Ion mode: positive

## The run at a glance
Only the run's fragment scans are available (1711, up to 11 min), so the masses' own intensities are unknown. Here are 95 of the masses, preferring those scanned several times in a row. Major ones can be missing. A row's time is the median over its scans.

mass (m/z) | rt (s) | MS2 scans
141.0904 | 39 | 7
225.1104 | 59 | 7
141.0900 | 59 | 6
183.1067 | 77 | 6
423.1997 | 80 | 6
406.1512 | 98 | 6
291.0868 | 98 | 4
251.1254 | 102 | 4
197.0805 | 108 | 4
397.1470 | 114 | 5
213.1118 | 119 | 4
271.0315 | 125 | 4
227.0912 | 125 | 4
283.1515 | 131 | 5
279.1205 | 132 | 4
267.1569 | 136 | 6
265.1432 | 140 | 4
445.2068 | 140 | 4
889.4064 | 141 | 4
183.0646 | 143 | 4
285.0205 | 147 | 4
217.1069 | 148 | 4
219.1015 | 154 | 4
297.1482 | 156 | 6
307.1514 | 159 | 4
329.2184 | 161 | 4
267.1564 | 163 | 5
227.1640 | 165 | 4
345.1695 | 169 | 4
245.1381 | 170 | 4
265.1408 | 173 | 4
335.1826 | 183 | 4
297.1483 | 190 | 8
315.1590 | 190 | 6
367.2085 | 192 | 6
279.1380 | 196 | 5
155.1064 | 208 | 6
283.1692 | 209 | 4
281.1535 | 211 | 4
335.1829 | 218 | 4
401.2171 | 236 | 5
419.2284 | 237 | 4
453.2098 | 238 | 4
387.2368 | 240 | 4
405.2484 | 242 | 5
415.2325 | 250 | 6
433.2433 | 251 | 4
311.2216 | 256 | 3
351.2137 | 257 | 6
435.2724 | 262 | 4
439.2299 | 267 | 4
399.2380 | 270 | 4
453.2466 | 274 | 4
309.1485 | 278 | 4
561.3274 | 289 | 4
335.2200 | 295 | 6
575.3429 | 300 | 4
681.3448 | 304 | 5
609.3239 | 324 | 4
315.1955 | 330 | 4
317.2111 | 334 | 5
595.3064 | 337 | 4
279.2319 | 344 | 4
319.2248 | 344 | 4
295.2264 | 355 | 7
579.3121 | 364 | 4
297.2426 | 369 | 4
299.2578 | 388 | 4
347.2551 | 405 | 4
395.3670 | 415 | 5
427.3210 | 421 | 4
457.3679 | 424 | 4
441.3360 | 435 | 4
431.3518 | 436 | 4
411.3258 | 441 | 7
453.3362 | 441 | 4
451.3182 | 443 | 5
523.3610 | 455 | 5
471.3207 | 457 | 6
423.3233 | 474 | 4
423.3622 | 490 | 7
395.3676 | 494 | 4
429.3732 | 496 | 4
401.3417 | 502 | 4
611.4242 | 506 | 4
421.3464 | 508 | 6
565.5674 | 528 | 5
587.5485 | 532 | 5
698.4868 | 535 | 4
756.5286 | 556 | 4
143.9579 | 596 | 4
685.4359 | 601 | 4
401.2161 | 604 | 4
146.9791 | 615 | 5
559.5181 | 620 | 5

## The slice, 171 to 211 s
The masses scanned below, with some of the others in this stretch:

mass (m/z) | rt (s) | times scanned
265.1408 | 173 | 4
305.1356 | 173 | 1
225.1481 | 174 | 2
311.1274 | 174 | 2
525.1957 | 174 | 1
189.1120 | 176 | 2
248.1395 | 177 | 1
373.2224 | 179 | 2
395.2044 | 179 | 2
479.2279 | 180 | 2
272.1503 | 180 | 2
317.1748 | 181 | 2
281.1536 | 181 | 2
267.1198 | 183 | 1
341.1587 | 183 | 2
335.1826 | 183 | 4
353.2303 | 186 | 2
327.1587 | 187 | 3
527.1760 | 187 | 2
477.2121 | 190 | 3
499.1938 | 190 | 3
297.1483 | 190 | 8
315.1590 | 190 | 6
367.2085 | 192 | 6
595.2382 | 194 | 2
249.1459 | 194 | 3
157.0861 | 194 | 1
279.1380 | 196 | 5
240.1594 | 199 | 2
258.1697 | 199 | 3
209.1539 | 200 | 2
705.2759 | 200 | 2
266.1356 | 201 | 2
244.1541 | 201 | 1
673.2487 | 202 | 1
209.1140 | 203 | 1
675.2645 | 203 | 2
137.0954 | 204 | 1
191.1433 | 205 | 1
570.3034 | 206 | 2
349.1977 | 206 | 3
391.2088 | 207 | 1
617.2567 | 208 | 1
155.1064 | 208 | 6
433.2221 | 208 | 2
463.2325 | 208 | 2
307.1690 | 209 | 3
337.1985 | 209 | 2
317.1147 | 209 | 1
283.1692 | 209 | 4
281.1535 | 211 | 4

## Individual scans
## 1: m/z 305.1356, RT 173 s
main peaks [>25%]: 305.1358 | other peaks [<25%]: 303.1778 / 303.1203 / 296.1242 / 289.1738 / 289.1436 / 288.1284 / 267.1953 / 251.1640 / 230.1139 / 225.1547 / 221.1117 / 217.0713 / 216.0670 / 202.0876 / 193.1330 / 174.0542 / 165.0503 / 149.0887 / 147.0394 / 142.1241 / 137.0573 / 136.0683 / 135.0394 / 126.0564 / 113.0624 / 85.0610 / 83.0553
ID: Tentative composition C15H22NaO5+.

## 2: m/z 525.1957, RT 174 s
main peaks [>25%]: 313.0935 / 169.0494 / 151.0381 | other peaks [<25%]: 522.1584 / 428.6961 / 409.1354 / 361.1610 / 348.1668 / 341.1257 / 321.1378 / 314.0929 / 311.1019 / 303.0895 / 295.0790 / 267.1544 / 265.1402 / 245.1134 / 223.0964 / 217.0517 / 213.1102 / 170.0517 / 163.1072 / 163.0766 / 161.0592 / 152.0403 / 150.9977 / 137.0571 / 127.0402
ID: Formula candidates: C24H28F3N4O6+ 0.18. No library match.

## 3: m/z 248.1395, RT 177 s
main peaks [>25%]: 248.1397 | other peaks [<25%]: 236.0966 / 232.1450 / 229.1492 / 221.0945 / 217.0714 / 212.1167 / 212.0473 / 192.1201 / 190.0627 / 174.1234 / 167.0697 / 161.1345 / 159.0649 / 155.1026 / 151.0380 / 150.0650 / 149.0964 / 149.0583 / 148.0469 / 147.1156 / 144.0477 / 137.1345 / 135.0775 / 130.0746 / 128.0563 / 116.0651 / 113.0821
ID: Tentative composition C13H18N3O2+. Possibly formed in the source.

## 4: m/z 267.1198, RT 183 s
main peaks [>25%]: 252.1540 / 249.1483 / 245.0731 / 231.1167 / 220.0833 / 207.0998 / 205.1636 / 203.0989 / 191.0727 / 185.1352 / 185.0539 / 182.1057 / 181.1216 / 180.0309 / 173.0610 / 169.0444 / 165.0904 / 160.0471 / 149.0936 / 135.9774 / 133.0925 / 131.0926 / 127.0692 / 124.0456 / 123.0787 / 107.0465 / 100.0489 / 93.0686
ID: Tentative composition C12H20NaO5+. Another ion of the same compound would help confirm this.

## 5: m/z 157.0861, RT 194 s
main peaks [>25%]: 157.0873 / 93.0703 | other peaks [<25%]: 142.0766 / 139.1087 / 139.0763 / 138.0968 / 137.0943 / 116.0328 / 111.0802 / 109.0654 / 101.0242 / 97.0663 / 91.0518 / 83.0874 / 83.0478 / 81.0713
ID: Losses from the precursor: H2O to 139.0763, CH2O2 to 111.0802, C4H8 to 101.0242, CH2O2 + H2O to 93.0703. Small ions: 111.0802 C7H11O+, 93.0703 C7H9+. No formula scored well. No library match.

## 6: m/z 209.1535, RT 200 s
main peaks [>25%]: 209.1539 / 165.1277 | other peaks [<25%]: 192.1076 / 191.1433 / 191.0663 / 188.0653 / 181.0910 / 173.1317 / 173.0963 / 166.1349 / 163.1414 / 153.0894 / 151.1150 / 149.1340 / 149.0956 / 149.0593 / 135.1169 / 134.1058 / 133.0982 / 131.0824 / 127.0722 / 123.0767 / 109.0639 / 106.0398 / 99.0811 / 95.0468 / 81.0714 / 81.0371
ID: Composition C13H21O2+; not identified further.
Structure candidates for C13H20O2 [M+H]+, most likely first: 20% CC1CC=C2C(C)(C)CC(=O)CC2(C)O1; 4% CC1=CC(=O)CC(C)(C)C1=CCC(C)O; 76% not listed
Peak assignments: 99.0811 C6H11O+; 109.0639 C7H9O+; 135.1169 C10H15+; 149.0956 C10H13O+; 165.1277 C11H17O+; 173.1317 C13H17+; 191.1433 C13H19O+; 209.1539 precursor

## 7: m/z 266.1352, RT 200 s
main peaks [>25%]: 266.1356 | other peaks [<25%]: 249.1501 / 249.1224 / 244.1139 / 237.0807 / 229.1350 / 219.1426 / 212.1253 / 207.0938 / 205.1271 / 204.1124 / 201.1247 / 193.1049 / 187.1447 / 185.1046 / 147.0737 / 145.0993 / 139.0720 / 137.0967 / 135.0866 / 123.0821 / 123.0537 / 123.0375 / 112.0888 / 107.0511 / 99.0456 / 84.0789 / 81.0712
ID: Tentative composition C12H21NNaO4+. Another ion of the same compound would help confirm this.

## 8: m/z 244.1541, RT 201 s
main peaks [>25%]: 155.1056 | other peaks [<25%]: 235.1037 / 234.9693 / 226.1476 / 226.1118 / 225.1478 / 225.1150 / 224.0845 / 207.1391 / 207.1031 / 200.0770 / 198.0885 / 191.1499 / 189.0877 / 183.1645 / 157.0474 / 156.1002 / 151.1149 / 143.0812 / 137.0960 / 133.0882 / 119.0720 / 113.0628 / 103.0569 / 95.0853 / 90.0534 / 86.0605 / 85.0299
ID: Composition C12H22NO4+; not identified further.
Peak assignments: 86.0605 C4H8NO+; 95.0853 C7H11+; 137.0960 C9H13O+; 155.1056 C9H15O2+

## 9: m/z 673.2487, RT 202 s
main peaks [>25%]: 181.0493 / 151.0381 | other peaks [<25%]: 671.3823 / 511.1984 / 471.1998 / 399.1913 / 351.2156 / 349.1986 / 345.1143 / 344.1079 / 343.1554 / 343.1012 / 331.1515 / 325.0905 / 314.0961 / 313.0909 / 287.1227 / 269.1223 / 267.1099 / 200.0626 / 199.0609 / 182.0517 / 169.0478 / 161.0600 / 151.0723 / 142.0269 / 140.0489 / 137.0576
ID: Tentative composition C34H41O14+. Class: Tannins.
Peak assignments: 151.0381 C8H7O3+; 181.0493 C9H9O4+; 313.0909 C14H17O8+; 325.0905 C15H17O8+; 343.1012 C15H19O9+

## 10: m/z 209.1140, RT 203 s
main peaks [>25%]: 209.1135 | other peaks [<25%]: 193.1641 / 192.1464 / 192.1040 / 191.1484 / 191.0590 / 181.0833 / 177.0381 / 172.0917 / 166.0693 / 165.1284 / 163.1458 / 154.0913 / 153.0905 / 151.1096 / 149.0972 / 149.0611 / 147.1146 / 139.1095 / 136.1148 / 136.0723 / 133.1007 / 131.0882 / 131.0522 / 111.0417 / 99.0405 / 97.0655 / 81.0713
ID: Tentative composition C10H18NaO3+. A better scan would help confirm this.

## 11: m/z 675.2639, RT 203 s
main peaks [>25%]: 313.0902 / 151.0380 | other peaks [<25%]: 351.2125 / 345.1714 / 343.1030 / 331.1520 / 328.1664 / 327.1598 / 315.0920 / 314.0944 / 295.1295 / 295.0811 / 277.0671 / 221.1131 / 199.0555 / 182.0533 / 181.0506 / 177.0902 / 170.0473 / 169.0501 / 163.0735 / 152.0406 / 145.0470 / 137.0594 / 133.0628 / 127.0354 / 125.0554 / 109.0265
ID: [M+H]+ of C34H42O14; a weak lead is COc1cc(CC(CO)C(CO)Cc2ccc(OC3OC(COC(=O)c4ccc(O)c(OC)c4)C(O)C(O)C3O)c(OC)c2)ccc1O or something close to it.
Structure candidates for C34H42O14 [M+H]+, most likely first: 41% COc1cc(CC(CO)C(CO)Cc2ccc(OC3OC(COC(=O)c4ccc(O)c(OC)c4)C(O)C(O)C3O)c(OC)c2)ccc1O; 59% not listed
Peak assignments: 137.0594 C8H9O2+; 151.0380 C8H7O3+; 169.0501 C8H9O4+; 313.0902 C14H17O8+; 327.1598 C20H23O4+; 343.1030 C15H19O9+

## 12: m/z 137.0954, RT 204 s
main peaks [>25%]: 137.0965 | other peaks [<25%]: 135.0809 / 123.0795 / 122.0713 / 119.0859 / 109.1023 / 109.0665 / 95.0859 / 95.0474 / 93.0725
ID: C9H13O+; most likely C9H12O as [M+H]+. No structure assigned.

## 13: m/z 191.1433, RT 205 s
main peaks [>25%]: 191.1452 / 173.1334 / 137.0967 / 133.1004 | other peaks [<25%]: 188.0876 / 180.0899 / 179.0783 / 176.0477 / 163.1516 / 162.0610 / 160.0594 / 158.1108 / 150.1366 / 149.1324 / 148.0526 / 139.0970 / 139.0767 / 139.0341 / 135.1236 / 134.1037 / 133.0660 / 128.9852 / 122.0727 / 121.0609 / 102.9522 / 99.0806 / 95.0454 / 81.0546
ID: Losses from the precursor: H2O to 173.1334, C2H2O to 149.1324. Small ions: 149.1324 C11H17+, 133.1004 C10H13+, 99.0806 C6H11O+. Formula candidates: C13H19O+ 0.44. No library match.

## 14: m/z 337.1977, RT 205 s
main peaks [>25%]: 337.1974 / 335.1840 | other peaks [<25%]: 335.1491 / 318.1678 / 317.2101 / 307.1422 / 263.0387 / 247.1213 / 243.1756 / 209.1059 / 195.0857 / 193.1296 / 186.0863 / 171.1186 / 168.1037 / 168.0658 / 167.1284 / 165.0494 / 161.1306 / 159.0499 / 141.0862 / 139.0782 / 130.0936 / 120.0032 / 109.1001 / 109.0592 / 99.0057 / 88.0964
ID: Tentative composition C15H25N6O3+. A better scan would help confirm this.

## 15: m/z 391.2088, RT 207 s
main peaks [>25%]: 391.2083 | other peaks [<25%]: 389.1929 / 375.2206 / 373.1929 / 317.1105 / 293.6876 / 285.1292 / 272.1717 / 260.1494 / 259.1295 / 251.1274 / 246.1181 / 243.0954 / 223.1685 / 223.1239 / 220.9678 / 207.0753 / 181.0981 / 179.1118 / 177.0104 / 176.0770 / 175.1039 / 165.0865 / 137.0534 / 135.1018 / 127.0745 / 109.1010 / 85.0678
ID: Tentative composition C20H32NaO6+.

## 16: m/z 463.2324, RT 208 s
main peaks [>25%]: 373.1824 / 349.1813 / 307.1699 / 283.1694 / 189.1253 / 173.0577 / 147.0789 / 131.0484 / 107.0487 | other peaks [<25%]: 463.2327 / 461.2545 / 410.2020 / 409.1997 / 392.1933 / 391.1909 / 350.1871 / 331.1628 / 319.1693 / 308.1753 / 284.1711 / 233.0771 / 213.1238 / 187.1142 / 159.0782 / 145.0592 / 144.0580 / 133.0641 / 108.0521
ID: Composition C25H35O8+; not identified further. A better scan would help confirm this.

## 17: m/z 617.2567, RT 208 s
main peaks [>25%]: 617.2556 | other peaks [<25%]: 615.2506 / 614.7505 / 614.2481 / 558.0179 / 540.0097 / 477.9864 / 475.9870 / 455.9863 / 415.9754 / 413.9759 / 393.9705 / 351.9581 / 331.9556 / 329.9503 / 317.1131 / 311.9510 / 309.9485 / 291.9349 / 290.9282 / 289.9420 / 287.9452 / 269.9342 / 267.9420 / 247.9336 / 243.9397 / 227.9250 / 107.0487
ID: Tentative composition C30H42NaO12+. A better scan would help confirm this.

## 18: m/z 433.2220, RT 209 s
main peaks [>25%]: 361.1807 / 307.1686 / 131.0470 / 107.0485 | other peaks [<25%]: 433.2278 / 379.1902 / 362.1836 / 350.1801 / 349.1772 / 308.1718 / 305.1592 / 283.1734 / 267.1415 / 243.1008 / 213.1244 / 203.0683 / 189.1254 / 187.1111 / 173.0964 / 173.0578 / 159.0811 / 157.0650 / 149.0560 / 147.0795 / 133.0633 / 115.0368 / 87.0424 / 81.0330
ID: C24H33O7+; most likely C24H32O7 as [M+H]+. No structure assigned. A better scan would help confirm this.
Peak assignments: 81.0330 C5H5O+; 107.0485 C7H7O+; 147.0795 C10H11O+; 157.0650 C11H9O+; 159.0811 C11H11O+; 173.0964 C12H13O+; 187.1111 C13H15O+; 243.1008 C15H15O3+; 283.1734 C12H27O7+; 305.1592 C14H25O7+; 307.1686 C21H23O2+; 361.1807 C24H25O3+; 379.1902 C24H27O4+

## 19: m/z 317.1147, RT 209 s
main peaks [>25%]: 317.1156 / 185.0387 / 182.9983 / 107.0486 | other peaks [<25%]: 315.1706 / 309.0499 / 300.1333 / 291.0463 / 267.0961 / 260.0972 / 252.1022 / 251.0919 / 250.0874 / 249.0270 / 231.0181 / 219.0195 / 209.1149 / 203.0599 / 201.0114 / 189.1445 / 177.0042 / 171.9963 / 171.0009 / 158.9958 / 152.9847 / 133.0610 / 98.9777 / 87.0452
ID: Tentative composition C19H18NaO3+. Another ion of the same compound would help confirm this. Some main peaks are unassigned, so the spectrum may be mixed.

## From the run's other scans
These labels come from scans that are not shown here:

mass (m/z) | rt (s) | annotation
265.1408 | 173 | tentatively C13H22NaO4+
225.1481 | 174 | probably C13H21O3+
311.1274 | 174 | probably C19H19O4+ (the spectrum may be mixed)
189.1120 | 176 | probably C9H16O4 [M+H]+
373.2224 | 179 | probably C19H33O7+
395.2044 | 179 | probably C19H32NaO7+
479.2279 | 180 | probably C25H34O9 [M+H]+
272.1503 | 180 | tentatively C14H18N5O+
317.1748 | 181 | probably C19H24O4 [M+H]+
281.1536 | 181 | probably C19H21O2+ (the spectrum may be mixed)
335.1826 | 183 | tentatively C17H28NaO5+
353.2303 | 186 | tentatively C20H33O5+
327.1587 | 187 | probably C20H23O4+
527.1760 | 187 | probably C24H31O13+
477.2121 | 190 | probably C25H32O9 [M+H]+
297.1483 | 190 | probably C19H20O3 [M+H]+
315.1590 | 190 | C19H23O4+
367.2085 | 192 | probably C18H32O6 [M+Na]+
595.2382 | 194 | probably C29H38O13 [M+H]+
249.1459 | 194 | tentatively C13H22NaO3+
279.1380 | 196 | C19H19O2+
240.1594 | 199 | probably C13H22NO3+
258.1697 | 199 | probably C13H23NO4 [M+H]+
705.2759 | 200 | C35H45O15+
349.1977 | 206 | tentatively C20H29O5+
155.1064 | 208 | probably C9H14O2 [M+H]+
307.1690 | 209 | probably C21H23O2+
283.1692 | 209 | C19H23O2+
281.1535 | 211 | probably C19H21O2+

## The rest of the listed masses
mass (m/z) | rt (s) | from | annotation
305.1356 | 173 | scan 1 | tentatively C15H22NaO5+
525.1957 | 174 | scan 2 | unassigned
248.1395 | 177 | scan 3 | tentatively C13H18N3O2+
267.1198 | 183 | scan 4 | tentatively C12H20NaO5+
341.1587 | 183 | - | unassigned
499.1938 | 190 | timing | probably [M+Na]+ of the molecule that gives 477.2121 (C25H32O9)
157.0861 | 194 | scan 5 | unassigned
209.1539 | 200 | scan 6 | C13H21O2+
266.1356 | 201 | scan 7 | tentatively C12H21NNaO4+
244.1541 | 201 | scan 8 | C12H22NO4+
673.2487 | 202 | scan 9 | tentatively C34H41O14+
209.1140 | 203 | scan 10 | tentatively C10H18NaO3+
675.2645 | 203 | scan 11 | tentatively COc1cc(CC(CO)C(CO)Cc2ccc(OC3OC(COC(=O)c4ccc(O)c(OC)c4)C(O)C(O)C3O)c(OC)c2)ccc1O or an isomer, C34H42O14 [M+H]+
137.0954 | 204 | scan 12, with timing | probably [M+H-H2O]+ of the molecule that gives 155.1064 (C9H14O2)
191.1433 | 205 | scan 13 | unassigned
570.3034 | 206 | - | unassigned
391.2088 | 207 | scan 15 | tentatively C20H32NaO6+
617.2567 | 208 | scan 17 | tentatively C30H42NaO12+
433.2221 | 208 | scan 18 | probably C24H32O7 [M+H]+
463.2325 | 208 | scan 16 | probably C25H35O8+
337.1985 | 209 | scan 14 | tentatively C15H25N6O3+
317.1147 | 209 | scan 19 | tentatively C19H18NaO3+ (the spectrum may be mixed)

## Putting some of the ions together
- At 190 s, 2 masses probably come from one molecule, C25H32O9: 477.2121 [M+H]+ and 499.1938 [M+Na]+.
- At 208 s, 2 masses probably come from one molecule, C9H14O2: 155.1064 [M+H]+ and 137.0954 [M+H-H2O]+.